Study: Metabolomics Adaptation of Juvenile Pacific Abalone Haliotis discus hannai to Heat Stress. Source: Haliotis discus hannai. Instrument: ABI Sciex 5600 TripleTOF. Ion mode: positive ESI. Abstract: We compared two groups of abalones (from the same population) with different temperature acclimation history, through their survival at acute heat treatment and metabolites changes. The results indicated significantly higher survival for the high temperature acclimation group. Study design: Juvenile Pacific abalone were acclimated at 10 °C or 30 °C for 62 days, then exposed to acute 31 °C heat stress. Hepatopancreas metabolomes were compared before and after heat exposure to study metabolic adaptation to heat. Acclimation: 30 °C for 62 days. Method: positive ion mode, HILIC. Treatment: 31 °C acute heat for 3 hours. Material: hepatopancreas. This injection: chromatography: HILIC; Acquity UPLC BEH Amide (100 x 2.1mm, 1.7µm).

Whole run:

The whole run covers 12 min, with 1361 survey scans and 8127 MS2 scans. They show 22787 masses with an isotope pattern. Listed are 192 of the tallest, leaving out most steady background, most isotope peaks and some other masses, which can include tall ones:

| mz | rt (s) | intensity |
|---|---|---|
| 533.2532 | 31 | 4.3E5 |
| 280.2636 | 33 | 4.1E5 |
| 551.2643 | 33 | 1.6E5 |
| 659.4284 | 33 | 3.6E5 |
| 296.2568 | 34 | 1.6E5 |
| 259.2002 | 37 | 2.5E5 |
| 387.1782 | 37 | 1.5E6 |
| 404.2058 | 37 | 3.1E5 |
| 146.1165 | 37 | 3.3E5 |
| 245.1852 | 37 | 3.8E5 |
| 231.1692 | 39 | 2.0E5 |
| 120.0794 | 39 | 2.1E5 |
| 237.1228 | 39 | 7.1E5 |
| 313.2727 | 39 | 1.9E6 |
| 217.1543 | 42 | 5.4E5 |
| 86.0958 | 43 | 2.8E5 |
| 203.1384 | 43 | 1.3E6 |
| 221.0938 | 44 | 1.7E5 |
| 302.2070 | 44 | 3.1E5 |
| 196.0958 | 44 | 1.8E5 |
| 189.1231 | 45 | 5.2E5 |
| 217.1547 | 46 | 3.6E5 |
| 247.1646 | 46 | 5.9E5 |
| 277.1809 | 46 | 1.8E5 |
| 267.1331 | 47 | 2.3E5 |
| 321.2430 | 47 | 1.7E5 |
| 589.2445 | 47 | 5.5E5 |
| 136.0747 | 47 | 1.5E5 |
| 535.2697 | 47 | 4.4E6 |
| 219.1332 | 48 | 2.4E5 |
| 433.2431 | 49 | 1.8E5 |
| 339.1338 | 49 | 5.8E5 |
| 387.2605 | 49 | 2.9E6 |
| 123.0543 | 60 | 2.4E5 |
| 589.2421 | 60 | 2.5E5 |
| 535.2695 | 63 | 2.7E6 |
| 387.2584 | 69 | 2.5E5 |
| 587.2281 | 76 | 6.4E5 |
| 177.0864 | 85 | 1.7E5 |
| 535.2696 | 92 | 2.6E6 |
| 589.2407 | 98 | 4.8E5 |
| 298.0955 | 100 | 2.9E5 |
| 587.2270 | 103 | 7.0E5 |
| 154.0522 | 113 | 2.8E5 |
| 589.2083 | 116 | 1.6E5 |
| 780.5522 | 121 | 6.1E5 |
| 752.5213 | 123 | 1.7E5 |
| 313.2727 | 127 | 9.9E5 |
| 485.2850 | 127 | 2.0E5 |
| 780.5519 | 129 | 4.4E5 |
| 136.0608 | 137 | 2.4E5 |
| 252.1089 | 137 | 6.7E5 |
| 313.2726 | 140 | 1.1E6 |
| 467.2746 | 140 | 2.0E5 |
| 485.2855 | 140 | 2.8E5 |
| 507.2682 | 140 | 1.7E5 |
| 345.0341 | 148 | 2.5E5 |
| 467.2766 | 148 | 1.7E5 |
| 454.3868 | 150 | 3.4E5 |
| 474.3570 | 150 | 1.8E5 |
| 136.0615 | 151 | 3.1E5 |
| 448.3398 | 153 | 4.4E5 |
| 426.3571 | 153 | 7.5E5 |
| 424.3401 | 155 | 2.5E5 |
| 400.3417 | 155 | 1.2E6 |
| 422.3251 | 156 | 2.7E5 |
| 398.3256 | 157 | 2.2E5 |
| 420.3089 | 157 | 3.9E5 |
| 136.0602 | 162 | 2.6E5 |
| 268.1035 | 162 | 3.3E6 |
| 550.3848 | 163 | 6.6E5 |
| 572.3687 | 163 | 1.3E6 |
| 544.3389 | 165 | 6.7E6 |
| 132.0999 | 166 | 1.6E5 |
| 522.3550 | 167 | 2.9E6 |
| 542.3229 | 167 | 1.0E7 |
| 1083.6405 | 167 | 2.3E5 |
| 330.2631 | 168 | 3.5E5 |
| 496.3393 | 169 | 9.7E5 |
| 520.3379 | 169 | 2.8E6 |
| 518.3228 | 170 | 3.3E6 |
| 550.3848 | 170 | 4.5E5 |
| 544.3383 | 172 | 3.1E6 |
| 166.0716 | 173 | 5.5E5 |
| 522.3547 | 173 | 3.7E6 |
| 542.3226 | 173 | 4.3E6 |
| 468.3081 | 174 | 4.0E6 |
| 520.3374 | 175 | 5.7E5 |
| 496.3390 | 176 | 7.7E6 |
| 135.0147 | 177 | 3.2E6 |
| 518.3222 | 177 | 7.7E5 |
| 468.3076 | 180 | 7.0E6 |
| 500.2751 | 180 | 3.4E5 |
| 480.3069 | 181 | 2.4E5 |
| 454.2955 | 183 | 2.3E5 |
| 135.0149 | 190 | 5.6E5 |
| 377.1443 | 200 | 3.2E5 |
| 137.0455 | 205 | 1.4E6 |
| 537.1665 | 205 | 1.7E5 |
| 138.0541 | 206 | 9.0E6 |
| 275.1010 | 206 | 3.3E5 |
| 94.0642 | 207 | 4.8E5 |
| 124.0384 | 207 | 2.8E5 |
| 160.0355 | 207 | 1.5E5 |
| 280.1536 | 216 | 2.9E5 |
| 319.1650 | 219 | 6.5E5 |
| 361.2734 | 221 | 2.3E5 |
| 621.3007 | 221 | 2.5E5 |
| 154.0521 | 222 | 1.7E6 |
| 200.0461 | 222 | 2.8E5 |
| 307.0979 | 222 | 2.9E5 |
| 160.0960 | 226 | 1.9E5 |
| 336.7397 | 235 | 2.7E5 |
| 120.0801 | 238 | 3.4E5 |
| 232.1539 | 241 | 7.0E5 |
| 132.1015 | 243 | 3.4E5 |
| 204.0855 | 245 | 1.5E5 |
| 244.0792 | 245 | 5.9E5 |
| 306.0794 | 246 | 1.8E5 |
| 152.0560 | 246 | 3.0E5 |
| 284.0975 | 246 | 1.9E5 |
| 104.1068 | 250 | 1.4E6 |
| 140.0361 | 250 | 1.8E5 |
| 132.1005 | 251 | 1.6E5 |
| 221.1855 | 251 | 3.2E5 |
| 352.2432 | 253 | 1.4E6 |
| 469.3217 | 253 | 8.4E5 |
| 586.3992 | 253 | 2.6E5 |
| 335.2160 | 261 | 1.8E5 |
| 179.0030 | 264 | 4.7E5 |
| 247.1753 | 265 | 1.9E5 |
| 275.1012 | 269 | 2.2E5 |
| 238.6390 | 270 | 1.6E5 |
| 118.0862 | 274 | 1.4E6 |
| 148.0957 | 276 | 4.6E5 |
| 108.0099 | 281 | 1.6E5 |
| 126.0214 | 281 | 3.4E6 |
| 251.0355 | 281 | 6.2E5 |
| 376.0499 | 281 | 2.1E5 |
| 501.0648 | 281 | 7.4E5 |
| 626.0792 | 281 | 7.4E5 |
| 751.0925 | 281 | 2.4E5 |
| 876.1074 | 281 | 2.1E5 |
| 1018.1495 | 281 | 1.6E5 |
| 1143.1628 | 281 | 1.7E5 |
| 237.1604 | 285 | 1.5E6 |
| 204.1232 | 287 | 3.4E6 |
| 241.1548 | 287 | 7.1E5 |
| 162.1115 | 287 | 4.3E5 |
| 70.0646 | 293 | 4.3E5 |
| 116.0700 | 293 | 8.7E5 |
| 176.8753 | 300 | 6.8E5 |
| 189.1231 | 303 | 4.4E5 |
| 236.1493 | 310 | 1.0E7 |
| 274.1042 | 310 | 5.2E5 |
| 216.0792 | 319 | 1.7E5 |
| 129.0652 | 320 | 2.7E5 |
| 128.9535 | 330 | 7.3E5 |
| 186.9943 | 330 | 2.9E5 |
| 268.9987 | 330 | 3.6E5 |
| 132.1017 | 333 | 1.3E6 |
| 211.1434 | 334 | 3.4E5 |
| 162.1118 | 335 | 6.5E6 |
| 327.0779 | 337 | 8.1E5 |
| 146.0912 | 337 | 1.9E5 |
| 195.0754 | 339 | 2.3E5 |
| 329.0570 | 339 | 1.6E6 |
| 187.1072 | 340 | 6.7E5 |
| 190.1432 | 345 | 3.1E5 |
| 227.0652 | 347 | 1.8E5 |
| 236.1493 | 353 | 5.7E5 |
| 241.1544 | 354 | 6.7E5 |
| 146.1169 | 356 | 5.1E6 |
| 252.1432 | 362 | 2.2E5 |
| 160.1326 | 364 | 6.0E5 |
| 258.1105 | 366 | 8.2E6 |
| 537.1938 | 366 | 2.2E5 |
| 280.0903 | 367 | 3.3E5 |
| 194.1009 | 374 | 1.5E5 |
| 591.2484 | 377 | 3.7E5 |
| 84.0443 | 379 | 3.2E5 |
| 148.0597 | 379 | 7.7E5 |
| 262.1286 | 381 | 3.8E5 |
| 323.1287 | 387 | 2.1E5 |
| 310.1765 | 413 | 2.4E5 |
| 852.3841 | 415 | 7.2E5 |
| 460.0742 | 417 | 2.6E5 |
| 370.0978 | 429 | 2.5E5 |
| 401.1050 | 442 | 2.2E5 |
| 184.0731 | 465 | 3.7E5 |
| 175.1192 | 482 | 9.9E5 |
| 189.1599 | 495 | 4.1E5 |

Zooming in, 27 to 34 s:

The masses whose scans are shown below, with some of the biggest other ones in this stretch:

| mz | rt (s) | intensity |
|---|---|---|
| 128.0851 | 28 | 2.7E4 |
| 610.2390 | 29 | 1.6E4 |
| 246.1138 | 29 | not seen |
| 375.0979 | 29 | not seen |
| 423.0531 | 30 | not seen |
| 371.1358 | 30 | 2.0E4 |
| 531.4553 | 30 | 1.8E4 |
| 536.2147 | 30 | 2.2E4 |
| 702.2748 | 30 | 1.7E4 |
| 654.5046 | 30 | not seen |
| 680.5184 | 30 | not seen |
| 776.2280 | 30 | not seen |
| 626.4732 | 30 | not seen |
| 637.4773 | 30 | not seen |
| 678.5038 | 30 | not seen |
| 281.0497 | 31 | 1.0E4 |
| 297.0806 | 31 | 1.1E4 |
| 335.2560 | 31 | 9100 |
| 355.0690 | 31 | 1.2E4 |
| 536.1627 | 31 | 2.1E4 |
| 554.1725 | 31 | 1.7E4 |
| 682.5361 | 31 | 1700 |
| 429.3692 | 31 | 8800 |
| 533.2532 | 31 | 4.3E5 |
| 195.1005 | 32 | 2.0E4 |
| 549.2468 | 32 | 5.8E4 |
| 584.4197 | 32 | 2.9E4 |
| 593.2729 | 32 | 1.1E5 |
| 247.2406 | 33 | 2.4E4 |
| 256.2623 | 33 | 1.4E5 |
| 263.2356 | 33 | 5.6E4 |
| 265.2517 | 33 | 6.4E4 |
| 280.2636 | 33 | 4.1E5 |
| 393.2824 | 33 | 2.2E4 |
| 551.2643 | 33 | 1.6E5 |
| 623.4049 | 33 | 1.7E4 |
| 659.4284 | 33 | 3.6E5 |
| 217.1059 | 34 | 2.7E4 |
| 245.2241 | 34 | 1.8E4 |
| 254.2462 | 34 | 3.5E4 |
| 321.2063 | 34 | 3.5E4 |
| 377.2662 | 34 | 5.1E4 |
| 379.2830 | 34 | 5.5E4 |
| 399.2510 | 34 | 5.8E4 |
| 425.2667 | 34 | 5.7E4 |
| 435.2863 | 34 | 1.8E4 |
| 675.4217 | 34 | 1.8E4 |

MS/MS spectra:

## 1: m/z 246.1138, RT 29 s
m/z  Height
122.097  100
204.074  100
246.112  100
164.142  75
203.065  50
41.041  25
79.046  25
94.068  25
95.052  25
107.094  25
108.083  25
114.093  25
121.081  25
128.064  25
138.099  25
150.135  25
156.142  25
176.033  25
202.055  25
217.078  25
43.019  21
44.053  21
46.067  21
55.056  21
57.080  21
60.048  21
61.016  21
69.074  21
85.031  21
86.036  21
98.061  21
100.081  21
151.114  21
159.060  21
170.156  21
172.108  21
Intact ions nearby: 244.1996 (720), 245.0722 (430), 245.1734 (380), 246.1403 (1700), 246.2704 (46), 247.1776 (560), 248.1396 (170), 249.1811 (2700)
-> Low-mass fragments fit 151.114 C10H15O+, 55.056 C4H7+, 46.067 C2H8N+, 43.019 C2H3O+. Formula: undetermined. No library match.

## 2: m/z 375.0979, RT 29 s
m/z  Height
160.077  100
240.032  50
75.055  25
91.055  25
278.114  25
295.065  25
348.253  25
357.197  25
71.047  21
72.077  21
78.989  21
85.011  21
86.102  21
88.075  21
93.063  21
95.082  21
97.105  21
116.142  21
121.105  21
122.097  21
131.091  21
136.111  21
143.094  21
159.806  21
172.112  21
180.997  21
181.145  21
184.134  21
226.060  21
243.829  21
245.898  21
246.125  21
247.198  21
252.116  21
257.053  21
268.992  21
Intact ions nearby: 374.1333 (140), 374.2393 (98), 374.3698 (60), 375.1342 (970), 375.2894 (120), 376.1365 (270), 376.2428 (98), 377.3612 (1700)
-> Low-mass fragments fit 75.055 C2H7N2O+. Tentative formulas, best first: C18H19N2O5S+, score 0.09. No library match.

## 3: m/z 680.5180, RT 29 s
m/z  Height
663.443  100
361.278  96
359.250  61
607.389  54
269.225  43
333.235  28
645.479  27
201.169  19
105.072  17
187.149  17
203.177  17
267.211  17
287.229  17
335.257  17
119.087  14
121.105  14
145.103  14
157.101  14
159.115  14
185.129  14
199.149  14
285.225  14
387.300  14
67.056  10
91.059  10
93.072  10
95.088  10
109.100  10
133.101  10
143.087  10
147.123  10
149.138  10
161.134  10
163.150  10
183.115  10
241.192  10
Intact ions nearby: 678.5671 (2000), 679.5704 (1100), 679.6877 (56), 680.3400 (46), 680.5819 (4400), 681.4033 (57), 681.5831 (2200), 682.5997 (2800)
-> Ion formula probably C43H70NO5+.

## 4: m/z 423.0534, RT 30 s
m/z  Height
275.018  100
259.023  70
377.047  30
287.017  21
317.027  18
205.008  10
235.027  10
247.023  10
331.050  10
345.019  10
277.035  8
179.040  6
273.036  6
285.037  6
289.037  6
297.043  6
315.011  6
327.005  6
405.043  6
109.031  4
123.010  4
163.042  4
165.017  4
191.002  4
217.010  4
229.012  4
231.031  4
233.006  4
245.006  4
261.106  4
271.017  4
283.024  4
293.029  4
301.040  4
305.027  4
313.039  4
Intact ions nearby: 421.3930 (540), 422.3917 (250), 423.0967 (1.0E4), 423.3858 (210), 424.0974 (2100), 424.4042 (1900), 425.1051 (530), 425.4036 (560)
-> Losses from the precursor: C6H8O6 to 247.023. Tentative formulas, best first: C14H19N2O9S2+, score 0.12. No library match.

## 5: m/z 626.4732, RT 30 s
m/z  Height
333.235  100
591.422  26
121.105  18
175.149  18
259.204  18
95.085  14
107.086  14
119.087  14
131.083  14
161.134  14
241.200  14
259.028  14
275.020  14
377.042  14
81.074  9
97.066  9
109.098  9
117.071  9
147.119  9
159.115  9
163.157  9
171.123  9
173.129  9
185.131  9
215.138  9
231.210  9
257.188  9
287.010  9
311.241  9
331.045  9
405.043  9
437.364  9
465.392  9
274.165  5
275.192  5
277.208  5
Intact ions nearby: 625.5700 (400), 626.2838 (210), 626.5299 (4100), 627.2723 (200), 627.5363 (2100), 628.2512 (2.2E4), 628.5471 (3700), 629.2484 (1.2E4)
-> Low-mass fragments fit 163.157 C6H19N4O+, 119.087 C9H11+, 117.071 C9H9+, 107.086 C8H11+. Formula: undetermined. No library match.

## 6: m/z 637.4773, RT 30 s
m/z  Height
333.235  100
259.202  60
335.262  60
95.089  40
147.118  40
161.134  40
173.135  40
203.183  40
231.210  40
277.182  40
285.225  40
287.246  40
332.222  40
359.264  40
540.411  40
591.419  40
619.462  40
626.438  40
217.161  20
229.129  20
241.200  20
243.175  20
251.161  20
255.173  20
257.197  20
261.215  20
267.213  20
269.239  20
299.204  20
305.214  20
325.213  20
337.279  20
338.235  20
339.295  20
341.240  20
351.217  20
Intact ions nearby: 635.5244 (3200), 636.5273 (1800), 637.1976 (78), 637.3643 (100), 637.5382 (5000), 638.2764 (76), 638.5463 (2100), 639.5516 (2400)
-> The ion is C41H65O5+. Another ion of the same compound would help confirm this.

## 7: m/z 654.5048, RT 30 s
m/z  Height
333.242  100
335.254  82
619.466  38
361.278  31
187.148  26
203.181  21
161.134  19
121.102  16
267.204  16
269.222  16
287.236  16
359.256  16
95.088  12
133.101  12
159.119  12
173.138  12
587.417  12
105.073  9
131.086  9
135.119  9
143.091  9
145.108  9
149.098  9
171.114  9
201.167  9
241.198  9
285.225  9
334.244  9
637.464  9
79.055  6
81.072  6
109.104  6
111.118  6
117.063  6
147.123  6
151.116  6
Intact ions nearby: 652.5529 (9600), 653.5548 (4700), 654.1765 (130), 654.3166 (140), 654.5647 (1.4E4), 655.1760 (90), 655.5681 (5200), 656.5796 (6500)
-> Ion C41H68NO5+, likely [M+NH4]+ of C41H64O5; structure open.

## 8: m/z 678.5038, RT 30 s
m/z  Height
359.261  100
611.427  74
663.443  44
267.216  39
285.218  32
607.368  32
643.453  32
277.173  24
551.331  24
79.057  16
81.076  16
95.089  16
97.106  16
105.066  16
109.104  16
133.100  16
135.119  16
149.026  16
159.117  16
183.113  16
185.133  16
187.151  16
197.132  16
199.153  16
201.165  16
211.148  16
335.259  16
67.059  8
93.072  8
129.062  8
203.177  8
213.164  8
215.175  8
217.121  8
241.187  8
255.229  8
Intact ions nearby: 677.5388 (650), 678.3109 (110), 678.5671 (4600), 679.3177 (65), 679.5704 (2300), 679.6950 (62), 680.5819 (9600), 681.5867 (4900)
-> Low-mass fragments fit 135.119 C10H15+, 93.072 C7H9+. Formula: undetermined. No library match.

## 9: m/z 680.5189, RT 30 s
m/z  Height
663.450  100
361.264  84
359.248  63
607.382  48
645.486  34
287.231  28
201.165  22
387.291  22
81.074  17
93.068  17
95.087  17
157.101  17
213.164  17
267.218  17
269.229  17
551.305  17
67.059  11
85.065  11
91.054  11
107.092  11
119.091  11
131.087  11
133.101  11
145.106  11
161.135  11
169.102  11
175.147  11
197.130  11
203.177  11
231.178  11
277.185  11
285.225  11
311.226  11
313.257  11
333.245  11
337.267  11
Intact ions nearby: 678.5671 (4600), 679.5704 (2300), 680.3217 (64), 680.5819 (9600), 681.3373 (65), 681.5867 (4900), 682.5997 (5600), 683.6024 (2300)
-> Ion formula probably C43H70NO5+.
Peak assignments: 387.291 C25H39O3+; 333.245 C21H33O3+; 313.257 C22H33O+; 311.226 C18H31O4+; 285.225 C20H29O+; 269.229 C20H29+; 231.178 C16H23O+; 213.164 C16H21+; 201.165 C15H21+; 169.102 C13H13+; 161.135 C12H17+; 157.101 C12H13+; 133.101 C10H13+; 131.087 C10H11+; 95.087 C7H11+; 91.054 C7H7+; 85.065 C5H9O+

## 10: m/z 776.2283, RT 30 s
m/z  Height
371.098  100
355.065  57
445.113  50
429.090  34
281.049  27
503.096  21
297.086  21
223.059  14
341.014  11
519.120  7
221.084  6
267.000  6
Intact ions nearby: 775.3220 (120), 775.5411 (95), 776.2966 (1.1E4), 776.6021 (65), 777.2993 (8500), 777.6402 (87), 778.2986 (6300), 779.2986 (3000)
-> Likely siloxane background ion. A better scan would help confirm this.

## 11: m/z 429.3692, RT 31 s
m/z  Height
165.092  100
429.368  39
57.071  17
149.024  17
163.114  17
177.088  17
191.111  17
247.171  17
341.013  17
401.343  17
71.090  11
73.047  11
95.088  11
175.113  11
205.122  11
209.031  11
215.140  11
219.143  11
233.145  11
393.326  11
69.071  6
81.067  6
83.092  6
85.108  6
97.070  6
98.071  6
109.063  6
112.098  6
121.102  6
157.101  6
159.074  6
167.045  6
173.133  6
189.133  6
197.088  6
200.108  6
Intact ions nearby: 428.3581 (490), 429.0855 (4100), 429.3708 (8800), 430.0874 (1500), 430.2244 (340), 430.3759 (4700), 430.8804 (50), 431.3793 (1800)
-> Ion formula probably C29H49O2+.
Peak assignments: 401.343 C27H45O2+ (loss of C2H4); 247.171 C16H23O2+; 205.122 C13H17O2+; 175.113 C12H15O+; 173.133 C13H17+; 165.092 C10H13O2+; 163.114 C11H15O+; 121.102 C9H13+; 95.088 C7H11+; 69.071 C5H9+; 57.071 C4H9+

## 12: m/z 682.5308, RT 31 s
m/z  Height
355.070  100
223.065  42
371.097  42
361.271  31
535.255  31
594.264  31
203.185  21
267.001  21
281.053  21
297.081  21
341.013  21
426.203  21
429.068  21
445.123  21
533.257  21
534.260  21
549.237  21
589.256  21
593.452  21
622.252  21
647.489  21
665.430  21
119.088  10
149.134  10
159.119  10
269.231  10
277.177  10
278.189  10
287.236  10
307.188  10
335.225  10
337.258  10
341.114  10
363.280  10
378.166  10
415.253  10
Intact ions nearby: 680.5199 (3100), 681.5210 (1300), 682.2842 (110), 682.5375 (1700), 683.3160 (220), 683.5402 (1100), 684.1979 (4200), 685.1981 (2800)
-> Low-mass fragments fit 159.119 C12H15+, 149.134 C11H17+. Formula: undetermined. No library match.

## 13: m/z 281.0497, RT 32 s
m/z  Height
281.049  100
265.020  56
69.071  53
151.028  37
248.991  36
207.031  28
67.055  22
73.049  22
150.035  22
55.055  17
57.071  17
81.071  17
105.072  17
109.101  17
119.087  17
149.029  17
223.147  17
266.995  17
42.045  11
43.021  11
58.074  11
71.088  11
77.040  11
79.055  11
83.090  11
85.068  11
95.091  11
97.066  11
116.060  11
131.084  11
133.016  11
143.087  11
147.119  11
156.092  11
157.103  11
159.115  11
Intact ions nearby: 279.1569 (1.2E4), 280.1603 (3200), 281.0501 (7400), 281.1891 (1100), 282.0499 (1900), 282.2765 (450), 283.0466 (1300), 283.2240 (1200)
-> Low-mass fragments fit 157.103 C12H13+, 143.087 C11H11+, 119.087 C9H11+, 81.071 C6H9+, 79.055 C6H7+, 77.040 C6H5+, 71.088 C5H11+, 69.071 C5H9+, 67.055 C5H7+, 57.071 C4H9+, 55.055 C4H7+. Formula: undetermined. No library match.

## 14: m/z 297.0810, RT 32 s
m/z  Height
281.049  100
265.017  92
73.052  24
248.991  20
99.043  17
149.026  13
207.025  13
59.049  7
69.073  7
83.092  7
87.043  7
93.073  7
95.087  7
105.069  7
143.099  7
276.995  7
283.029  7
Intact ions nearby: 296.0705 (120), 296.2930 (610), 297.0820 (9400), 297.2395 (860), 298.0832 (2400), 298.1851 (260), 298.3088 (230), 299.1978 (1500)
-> Low-mass fragments fit 95.087 C7H11+, 59.049 C3H7O+. Formula: undetermined. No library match.

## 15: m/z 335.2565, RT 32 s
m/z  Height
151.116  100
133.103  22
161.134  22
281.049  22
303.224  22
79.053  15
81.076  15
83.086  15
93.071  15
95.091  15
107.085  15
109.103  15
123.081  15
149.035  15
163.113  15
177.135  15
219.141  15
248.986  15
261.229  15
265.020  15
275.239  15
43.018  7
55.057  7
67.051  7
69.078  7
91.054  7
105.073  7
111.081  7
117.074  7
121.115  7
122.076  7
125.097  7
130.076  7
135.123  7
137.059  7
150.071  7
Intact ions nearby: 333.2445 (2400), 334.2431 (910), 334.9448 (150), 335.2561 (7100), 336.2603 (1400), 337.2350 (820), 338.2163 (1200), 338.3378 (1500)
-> Ion formula probably C21H35O3+. Some main peaks are unassigned, so the spectrum may be mixed.

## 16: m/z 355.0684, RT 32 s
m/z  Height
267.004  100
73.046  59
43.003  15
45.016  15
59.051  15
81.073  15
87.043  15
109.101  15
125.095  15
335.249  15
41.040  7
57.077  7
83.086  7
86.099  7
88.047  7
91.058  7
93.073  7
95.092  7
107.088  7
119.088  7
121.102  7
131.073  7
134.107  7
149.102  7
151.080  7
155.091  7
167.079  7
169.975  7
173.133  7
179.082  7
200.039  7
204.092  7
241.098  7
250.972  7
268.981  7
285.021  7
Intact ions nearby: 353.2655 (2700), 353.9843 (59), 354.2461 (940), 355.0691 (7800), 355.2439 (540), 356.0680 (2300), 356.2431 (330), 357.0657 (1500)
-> Low-mass fragments fit 121.102 C9H13+, 107.088 C8H11+, 86.099 C5H12N+, 83.086 C6H11+, 59.051 C3H7O+, 41.040 C3H5+. Formula: undetermined. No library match.

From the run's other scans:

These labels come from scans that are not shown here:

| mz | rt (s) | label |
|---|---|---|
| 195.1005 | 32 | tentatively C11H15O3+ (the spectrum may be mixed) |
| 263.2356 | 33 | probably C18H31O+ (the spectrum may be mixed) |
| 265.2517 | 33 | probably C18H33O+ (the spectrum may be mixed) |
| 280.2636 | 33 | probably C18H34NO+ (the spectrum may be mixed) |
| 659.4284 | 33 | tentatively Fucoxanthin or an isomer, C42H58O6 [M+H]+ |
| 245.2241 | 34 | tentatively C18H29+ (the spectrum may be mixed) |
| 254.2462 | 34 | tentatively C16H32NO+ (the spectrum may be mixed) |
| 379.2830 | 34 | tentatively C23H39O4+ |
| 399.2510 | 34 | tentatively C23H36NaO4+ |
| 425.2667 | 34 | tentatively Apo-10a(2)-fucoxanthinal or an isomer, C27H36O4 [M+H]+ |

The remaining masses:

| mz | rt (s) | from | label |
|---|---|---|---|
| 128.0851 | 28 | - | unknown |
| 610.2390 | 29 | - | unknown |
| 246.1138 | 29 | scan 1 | unknown |
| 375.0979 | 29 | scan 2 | unknown |
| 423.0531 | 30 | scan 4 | unknown |
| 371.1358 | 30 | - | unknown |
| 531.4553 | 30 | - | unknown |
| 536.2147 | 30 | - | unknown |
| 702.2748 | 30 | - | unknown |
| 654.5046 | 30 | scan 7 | probably C41H64O5 [M+NH4]+ (not in the survey scan, so doubtful) |
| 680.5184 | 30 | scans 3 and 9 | tentatively C43H70NO5+ (not in the survey scan, so doubtful) |
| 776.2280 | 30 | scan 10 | probably a siloxane background ion (not in the survey scan, so doubtful) |
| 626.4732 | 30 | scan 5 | unknown |
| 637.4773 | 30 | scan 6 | probably C41H65O5+ (not in the survey scan, so doubtful) |
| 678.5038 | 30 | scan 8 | unknown |
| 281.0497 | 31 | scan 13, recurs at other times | unknown (perhaps background, or a peak's tail) |
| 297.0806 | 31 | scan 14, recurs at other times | unknown (perhaps background, or a peak's tail) |
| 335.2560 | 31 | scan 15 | tentatively C21H35O3+ (the spectrum may be mixed) |
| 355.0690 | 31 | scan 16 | unknown |
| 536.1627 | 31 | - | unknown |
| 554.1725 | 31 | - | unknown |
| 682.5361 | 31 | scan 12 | unknown |
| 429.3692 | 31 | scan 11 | tentatively C29H49O2+ |
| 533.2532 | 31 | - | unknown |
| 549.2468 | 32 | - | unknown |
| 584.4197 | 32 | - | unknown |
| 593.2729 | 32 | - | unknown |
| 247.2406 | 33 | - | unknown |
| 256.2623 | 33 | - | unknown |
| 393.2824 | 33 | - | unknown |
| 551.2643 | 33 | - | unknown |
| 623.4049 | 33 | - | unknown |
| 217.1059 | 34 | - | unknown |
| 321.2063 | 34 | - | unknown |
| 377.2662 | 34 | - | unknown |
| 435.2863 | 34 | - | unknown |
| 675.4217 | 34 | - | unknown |